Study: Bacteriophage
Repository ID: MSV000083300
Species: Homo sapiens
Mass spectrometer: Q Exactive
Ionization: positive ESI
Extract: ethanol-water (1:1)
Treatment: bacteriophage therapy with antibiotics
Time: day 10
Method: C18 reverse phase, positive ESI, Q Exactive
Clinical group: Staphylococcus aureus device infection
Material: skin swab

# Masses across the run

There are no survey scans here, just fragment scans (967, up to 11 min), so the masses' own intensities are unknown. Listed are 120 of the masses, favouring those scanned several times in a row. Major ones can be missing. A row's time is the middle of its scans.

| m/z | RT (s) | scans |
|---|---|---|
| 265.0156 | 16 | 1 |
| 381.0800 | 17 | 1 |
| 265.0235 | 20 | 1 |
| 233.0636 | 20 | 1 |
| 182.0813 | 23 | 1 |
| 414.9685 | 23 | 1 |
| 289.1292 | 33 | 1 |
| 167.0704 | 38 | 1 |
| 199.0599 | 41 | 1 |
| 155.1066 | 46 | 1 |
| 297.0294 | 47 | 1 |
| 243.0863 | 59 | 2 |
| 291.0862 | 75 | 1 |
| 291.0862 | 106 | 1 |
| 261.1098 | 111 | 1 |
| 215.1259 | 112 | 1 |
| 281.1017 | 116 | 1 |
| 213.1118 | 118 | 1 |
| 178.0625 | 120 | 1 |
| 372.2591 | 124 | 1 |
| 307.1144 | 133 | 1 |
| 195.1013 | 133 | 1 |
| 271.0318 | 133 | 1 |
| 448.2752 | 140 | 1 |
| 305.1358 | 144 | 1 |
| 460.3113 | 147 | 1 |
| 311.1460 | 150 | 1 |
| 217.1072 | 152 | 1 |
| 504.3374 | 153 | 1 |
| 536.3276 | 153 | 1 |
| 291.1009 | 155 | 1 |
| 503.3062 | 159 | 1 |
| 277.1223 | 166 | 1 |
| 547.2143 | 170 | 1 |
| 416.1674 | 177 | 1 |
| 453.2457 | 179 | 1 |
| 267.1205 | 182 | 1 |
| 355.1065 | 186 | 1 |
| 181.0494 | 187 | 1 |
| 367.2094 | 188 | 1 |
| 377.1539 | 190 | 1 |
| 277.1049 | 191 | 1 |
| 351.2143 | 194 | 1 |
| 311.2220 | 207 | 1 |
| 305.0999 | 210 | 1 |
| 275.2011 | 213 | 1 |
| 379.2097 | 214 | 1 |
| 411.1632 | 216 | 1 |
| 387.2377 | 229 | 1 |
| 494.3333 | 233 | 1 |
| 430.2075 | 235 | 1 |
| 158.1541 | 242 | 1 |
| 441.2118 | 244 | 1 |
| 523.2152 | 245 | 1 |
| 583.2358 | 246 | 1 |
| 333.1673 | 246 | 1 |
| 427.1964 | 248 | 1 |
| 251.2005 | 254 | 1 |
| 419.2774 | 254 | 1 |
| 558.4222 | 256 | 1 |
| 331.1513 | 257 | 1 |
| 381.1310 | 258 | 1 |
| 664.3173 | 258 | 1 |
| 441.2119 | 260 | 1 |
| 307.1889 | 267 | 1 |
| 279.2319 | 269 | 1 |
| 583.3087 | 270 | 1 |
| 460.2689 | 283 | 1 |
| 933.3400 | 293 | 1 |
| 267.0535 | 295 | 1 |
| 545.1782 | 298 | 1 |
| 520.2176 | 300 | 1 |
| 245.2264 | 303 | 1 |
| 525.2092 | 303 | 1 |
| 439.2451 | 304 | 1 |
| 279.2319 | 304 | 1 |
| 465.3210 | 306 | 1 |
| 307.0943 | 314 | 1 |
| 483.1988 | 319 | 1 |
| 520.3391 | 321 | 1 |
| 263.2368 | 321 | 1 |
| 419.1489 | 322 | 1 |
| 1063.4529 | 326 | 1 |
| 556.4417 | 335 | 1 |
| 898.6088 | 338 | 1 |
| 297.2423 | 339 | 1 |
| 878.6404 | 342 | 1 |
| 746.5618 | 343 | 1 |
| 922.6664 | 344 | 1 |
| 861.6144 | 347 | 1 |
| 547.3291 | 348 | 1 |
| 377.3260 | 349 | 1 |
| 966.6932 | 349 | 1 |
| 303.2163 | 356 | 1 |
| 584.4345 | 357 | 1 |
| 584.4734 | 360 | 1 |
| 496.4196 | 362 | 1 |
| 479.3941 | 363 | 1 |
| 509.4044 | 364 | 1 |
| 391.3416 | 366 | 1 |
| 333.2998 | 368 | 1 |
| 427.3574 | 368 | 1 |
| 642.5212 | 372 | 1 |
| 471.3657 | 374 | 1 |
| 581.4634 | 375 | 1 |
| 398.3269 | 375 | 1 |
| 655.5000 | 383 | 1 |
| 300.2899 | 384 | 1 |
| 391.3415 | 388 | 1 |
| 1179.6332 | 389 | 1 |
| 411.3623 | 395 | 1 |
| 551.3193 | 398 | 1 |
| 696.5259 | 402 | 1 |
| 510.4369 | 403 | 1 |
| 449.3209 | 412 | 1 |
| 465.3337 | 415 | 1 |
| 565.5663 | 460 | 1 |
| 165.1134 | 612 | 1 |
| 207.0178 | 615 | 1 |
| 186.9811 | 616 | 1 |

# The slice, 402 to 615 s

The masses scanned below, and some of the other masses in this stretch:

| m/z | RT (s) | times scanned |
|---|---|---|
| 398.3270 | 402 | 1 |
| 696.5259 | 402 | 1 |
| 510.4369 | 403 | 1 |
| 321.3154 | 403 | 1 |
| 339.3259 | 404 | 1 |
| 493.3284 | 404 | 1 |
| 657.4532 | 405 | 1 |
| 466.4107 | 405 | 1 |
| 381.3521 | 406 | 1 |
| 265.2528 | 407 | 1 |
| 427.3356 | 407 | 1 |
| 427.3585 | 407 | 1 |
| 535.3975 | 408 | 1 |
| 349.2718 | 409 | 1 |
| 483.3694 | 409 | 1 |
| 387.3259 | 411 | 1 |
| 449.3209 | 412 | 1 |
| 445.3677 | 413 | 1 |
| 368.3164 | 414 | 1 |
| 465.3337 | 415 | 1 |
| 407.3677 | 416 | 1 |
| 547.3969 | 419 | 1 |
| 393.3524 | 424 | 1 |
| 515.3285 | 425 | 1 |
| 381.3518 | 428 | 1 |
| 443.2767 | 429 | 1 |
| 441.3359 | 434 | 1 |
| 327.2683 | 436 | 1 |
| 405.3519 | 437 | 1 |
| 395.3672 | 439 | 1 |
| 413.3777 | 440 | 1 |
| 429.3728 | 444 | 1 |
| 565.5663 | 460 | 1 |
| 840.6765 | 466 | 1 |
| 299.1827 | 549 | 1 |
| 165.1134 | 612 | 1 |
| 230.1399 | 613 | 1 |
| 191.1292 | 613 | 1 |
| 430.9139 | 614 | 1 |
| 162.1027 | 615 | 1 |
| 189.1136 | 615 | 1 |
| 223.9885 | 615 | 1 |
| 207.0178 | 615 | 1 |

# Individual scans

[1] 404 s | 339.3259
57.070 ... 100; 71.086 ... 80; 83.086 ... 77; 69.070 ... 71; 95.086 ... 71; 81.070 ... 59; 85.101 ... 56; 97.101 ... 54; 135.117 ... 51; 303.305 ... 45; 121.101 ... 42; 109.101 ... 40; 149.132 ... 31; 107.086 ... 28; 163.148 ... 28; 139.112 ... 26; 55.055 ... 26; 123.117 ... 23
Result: Ion C22H43O2+, likely [M+H-H2O]+ of C22H44O3; structure open. Likely class: Fatty Acyls.
Fragment ions:
  m/z 303.305 C22H39+ loss of 2 H2O
  m/z 163.148 C12H19+
  m/z 149.132 C11H17+
  m/z 139.112 C9H15O+
  m/z 135.117 C10H15+
  m/z 123.117 C9H15+
  m/z 121.101 C9H13+
  m/z 109.101 C8H13+
  m/z 107.086 C8H11+
  m/z 97.101 C7H13+
  m/z 95.086 C7H11+
  m/z 85.101 C6H13+
  m/z 83.086 C6H11+
  m/z 81.070 C6H9+
  m/z 71.086 C5H11+
  m/z 69.070 C5H9+
  m/z 57.070 C4H9+
  m/z 55.055 C4H7+

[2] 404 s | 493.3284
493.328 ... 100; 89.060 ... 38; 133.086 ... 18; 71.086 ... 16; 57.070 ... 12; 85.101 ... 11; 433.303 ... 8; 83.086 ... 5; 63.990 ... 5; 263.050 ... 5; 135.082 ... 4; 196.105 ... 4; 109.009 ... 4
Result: Ion formula probably C30H46NaO4+. A better scan would help confirm this.
Fragment ions:
  m/z 493.328 C30H46NaO4+ precursor
  m/z 85.101 C6H13+
  m/z 83.086 C6H11+
  m/z 71.086 C5H11+
  m/z 57.070 C4H9+

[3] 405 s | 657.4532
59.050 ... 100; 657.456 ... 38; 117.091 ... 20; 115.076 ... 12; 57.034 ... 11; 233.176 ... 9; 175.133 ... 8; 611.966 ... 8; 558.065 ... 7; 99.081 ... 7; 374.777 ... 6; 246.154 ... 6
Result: Ion formula probably C34H66NaO10+. Another ion of the same compound would help confirm this.
Fragment ions:
  m/z 657.456 C34H66NaO10+ precursor
  m/z 233.176 C12H25O4+
  m/z 175.133 C9H19O3+
  m/z 117.091 C6H13O2+
  m/z 115.076 C6H11O2+
  m/z 99.081 C6H11O+
  m/z 59.050 C3H7O+
  m/z 57.034 C3H5O+

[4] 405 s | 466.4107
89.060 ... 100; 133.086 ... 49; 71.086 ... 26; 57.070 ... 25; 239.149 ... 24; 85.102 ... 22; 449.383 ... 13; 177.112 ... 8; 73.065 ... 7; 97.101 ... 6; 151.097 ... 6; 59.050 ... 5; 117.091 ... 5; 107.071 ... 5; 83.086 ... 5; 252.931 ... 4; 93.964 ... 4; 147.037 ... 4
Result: Tentatively CCCCCCCCCCCCCCCOCCOCCOCCOCCOCCO or a related isomer (C25H52O6, [M+NH4]+). Likely class: Organooxygen compounds.
Fragment ions:
  m/z 449.383 C25H53O6+ loss of NH3
  m/z 239.149 C10H23O6+
  m/z 151.097 C6H15O4+
  m/z 117.091 C6H13O2+
  m/z 107.071 C4H11O3+
  m/z 97.101 C7H13+
  m/z 85.102 C6H13+
  m/z 83.086 C6H11+
  m/z 73.065 C4H9O+
  m/z 71.086 C5H11+
  m/z 59.050 C3H7O+
  m/z 57.070 C4H9+

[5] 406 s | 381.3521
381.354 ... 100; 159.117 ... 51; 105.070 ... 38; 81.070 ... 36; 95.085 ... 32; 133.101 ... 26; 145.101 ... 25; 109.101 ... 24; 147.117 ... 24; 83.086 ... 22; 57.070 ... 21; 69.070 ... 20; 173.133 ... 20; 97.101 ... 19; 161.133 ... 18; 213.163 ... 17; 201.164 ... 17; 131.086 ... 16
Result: Ion C28H45+, likely [M+H-2H2O]+ of C28H48O2; structure open. Likely class: Steroids and steroid derivatives.
Fragment ions:
  m/z 381.354 C28H45+ precursor
  m/z 213.163 C16H21+ loss of C12H24
  m/z 201.164 C15H21+ loss of C13H24
  m/z 173.133 C13H17+
  m/z 161.133 C12H17+
  m/z 159.117 C12H15+
  m/z 147.117 C11H15+
  m/z 145.101 C11H13+
  m/z 133.101 C10H13+
  m/z 131.086 C10H11+
  m/z 109.101 C8H13+
  m/z 105.070 C8H9+
  m/z 97.101 C7H13+
  m/z 95.085 C7H11+
  m/z 83.086 C6H11+
  m/z 81.070 C6H9+
  m/z 69.070 C5H9+
  m/z 57.070 C4H9+

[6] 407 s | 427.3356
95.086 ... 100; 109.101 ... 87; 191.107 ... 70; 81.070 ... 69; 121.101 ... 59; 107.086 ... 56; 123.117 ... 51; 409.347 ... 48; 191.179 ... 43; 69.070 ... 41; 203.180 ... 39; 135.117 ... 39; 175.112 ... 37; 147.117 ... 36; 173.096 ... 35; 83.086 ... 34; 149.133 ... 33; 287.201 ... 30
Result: Fragments with one fitting formula: 149.133 C11H17+, 147.117 C11H15+, 135.117 C10H15+, 123.117 C9H15+, 121.101 C9H13+, 109.101 C8H13+, 107.086 C8H11+, 95.086 C7H11+, 83.086 C6H11+, 81.070 C6H9+, 69.070 C5H9+. Candidate ion formulas, none certain: C24H47N2O2S+ 0.20.

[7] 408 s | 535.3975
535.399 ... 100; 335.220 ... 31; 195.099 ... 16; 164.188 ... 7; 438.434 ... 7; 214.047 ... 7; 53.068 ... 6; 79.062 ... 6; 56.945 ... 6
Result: Ion formula probably C30H56NaO6+.
Fragment ions:
  m/z 535.399 C30H56NaO6+ precursor
  m/z 335.220 C18H32NaO4+
  m/z 195.099 C9H16NaO3+

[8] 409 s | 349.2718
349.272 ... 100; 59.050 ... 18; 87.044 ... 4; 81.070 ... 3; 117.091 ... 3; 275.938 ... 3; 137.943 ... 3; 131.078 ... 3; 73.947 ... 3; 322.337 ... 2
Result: Composition C20H38NaO3+; not identified further. Another ion of the same compound would help confirm this.
Fragment ions:
  m/z 349.272 C20H38NaO3+ precursor
  m/z 117.091 C6H13O2+
  m/z 87.044 C4H7O2+
  m/z 81.070 C6H9+
  m/z 59.050 C3H7O+

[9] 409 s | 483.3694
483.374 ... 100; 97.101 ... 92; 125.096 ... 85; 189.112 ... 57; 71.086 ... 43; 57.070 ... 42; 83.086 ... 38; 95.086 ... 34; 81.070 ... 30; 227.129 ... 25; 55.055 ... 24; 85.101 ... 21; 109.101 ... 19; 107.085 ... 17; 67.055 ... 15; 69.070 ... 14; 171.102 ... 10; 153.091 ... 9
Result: Fragments with one fitting formula: 171.102 C9H15O3+, 125.096 C8H13O+, 109.101 C8H13+, 107.085 C8H11+, 97.101 C7H13+, 95.086 C7H11+, 85.101 C6H13+, 83.086 C6H11+, 81.070 C6H9+, 71.086 C5H11+, 69.070 C5H9+, 67.055 C5H7+, 55.055 C4H7+. Candidate ion formulas, none certain: C28H51O6+ 0.37.

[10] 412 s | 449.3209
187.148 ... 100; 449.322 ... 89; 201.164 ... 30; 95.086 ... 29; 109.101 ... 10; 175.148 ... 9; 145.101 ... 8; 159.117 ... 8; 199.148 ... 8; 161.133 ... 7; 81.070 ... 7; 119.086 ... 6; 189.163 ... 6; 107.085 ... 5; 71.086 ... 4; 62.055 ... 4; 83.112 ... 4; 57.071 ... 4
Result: Candidate ion formulas, none certain: C34H41+ 0.71; C22H45N2O7+ 0.12. If C34H41+: peaks explained: 201.164 C15H21+, 199.148 C15H19+, 187.148 C14H19+, 175.148 C13H19+, 161.133 C12H17+, 159.117 C12H15+, 145.101 C11H13+, 119.086 C9H11+, 109.101 C8H13+, 107.085 C8H11+, 95.086 C7H11+, 81.070 C6H9+, 71.086 C5H11+.

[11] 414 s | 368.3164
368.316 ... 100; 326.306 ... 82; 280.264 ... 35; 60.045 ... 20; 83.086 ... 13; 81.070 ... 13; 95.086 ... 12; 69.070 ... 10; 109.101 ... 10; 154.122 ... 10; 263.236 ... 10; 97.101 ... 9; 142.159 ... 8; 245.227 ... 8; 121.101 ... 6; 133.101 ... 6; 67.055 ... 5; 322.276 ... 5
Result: Ion formula probably C22H42NO3+.
Fragment ions:
  m/z 368.316 C22H42NO3+ precursor
  m/z 326.306 C20H40NO2+ loss of C2H2O
  m/z 280.264 C18H34NO+ loss of C4H8O2
  m/z 263.236 C18H31O+ loss of C4H11NO2
  m/z 154.122 C9H16NO+
  m/z 142.159 C9H20N+
  m/z 133.101 C10H13+
  m/z 121.101 C9H13+
  m/z 109.101 C8H13+
  m/z 97.101 C7H13+
  m/z 95.086 C7H11+
  m/z 83.086 C6H11+
  m/z 81.070 C6H9+
  m/z 69.070 C5H9+
  m/z 67.055 C5H7+
  m/z 60.045 C2H6NO+

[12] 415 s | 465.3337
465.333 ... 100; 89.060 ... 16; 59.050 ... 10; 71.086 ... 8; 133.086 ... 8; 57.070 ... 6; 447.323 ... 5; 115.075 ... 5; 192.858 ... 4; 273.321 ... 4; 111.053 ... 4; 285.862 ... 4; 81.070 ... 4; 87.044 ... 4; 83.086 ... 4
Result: Ion C29H46NaO3+, likely [M+Na]+ of C29H46O3; structure open. Another ion of the same compound would help confirm this.
Fragment ions:
  m/z 465.333 C29H46NaO3+ precursor
  m/z 447.323 C29H44NaO2+ loss of H2O
  m/z 115.075 C6H11O2+
  m/z 87.044 C4H7O2+
  m/z 83.086 C6H11+
  m/z 81.070 C6H9+
  m/z 71.086 C5H11+
  m/z 59.050 C3H7O+
  m/z 57.070 C4H9+

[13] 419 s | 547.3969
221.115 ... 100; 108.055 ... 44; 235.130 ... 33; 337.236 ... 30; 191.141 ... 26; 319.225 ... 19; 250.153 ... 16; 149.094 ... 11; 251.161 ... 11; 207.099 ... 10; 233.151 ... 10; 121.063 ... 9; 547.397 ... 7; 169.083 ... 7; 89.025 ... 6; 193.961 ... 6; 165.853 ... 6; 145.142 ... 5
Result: Ion formula probably C31H56NaO6+. Another ion of the same compound would help confirm this.
Fragment ions:
  m/z 547.397 C31H56NaO6+ precursor
  m/z 337.236 C20H33O4+
  m/z 319.225 C18H32NaO3+
  m/z 251.161 C13H24NaO3+
  m/z 235.130 C12H20NaO3+
  m/z 233.151 C13H22NaO2+
  m/z 221.115 C11H18NaO3+
  m/z 207.099 C10H16NaO3+
  m/z 191.141 C11H20NaO+
  m/z 169.083 C7H14NaO3+
  m/z 149.094 C8H14NaO+
  m/z 121.063 C6H10NaO+

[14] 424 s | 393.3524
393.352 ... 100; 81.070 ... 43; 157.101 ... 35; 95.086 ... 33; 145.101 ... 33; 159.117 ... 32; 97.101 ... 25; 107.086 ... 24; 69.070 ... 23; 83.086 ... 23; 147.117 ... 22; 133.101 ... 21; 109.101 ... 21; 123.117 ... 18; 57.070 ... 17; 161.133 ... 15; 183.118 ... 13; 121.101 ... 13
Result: Ion formula probably C29H45+.
Fragment ions:
  m/z 393.352 C29H45+ precursor
  m/z 183.118 C14H15+
  m/z 161.133 C12H17+
  m/z 159.117 C12H15+
  m/z 157.101 C12H13+
  m/z 147.117 C11H15+
  m/z 145.101 C11H13+
  m/z 133.101 C10H13+
  m/z 123.117 C9H15+
  m/z 121.101 C9H13+
  m/z 109.101 C8H13+
  m/z 107.086 C8H11+
  m/z 97.101 C7H13+
  m/z 95.086 C7H11+
  m/z 83.086 C6H11+
  m/z 81.070 C6H9+
  m/z 69.070 C5H9+
  m/z 57.070 C4H9+

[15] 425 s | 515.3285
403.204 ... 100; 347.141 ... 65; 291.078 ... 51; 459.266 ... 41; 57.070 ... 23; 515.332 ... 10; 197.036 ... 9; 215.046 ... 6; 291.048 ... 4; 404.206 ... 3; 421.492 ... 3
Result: Ion C31H48O4P+, likely [M+H]+ of C31H47O4P; structure open.
Fragment ions:
  m/z 515.332 C31H48O4P+ precursor
  m/z 459.266 C27H40O4P+ loss of C4H8
  m/z 403.204 C23H32O4P+ loss of C8H16
  m/z 347.141 C19H24O4P+ loss of C12H24
  m/z 291.078 C15H16O4P+
  m/z 215.046 C9H12O4P+
  m/z 197.036 C9H10O3P+
  m/z 57.070 C4H9+

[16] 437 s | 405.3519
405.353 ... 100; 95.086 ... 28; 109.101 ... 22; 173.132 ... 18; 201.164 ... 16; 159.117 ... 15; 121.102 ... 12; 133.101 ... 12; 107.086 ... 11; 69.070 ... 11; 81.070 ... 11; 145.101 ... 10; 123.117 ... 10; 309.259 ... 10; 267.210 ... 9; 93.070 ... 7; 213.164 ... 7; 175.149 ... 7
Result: Composition C30H45+; not identified further.
Fragment ions:
  m/z 405.353 C30H45+ precursor
  m/z 309.259 C23H33+ loss of C7H12
  m/z 267.210 C20H27+ loss of C10H18
  m/z 213.164 C16H21+ loss of C14H24
  m/z 201.164 C15H21+
  m/z 175.149 C13H19+
  m/z 173.132 C13H17+
  m/z 159.117 C12H15+
  m/z 145.101 C11H13+
  m/z 133.101 C10H13+
  m/z 123.117 C9H15+
  m/z 121.102 C9H13+
  m/z 109.101 C8H13+
  m/z 107.086 C8H11+
  m/z 95.086 C7H11+
  m/z 93.070 C7H9+
  m/z 81.070 C6H9+
  m/z 69.070 C5H9+

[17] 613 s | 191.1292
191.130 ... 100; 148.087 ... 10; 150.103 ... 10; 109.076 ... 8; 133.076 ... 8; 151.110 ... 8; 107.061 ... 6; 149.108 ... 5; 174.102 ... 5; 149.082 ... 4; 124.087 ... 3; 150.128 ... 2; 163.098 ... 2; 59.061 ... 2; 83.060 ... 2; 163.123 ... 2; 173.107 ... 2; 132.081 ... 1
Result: Composition C10H15N4+; not identified further.
Fragment ions:
  m/z 191.130 C10H15N4+ precursor
  m/z 174.102 C10H12N3+ loss of NH3
  m/z 163.098 C8H11N4+ loss of C2H4
  m/z 151.110 C8H13N3+•
  m/z 150.103 C8H12N3+ loss of C2H3N
  m/z 149.108 C9H13N2+ loss of CH2N2
  m/z 149.082 C7H9N4+ loss of C3H6
  m/z 148.087 C8H10N3+ loss of C2H5N
  m/z 133.076 C8H9N2+ loss of C2H6N2
  m/z 132.081 C9H10N+ loss of CH5N3
  m/z 124.087 C6H10N3+ loss of C4H5N
  m/z 109.076 C6H9N2+ loss of C4H6N2
  m/z 107.061 C6H7N2+ loss of C4H8N2
  m/z 83.060 C4H7N2+ loss of C6H8N2
  m/z 59.061 C2H7N2+ loss of C8H8N2

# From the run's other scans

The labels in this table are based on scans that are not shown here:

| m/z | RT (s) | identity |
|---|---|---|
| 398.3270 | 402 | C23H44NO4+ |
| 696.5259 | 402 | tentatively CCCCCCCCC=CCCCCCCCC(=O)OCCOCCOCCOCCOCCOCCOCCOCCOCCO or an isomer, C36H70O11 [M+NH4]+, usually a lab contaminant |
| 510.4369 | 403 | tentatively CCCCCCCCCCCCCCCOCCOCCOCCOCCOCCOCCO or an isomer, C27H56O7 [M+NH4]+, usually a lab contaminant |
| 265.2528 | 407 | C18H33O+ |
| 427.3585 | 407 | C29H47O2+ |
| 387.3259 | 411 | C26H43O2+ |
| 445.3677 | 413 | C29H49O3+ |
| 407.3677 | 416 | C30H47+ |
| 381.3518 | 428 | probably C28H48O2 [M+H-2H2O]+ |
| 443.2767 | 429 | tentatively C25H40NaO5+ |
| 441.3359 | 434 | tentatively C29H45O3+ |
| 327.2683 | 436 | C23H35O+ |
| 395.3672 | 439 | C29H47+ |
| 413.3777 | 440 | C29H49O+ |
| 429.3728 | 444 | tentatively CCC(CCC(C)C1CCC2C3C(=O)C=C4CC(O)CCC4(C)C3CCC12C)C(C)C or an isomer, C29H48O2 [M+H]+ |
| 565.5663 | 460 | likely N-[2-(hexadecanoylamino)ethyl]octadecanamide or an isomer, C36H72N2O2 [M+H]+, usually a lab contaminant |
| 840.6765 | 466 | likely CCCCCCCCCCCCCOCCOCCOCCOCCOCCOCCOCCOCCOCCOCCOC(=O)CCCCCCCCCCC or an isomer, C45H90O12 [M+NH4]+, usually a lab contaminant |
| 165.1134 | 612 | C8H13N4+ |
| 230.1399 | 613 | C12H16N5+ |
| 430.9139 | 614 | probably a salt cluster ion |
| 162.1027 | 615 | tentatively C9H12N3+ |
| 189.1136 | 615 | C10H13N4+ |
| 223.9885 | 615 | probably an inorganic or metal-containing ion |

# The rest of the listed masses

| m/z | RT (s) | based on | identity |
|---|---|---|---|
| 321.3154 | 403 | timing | probably [M+H-2H2O]+ of the molecule that gives 339.3259 (C22H44O3) |
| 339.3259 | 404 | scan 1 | probably C22H44O3 [M+H-H2O]+ |
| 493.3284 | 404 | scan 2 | tentatively C30H46NaO4+ |
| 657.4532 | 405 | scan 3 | tentatively C34H66NaO10+ |
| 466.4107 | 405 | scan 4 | tentatively CCCCCCCCCCCCCCCOCCOCCOCCOCCOCCO or an isomer, C25H52O6 [M+NH4]+, usually a lab contaminant |
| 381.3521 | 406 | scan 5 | probably C28H48O2 [M+H-2H2O]+ |
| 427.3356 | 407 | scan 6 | not assigned |
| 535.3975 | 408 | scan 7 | tentatively C30H56NaO6+ |
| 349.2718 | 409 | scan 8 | probably C20H38NaO3+ |
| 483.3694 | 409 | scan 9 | not assigned |
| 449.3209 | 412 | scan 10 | not assigned |
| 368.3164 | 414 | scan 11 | tentatively C22H42NO3+ |
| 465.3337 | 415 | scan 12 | probably C29H46O3 [M+Na]+ |
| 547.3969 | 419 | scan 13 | tentatively C31H56NaO6+ |
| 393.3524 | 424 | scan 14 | tentatively C29H45+ |
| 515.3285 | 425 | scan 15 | probably C31H47O4P [M+H]+ |
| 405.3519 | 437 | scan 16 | C30H45+ |
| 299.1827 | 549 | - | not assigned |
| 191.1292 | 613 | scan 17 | C10H15N4+ |
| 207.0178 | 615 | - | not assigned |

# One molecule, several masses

- At 404 s, 2 masses probably come from one molecule, C22H44O3: 339.3259 [M+H-H2O]+ and 321.3154 [M+H-2H2O]+.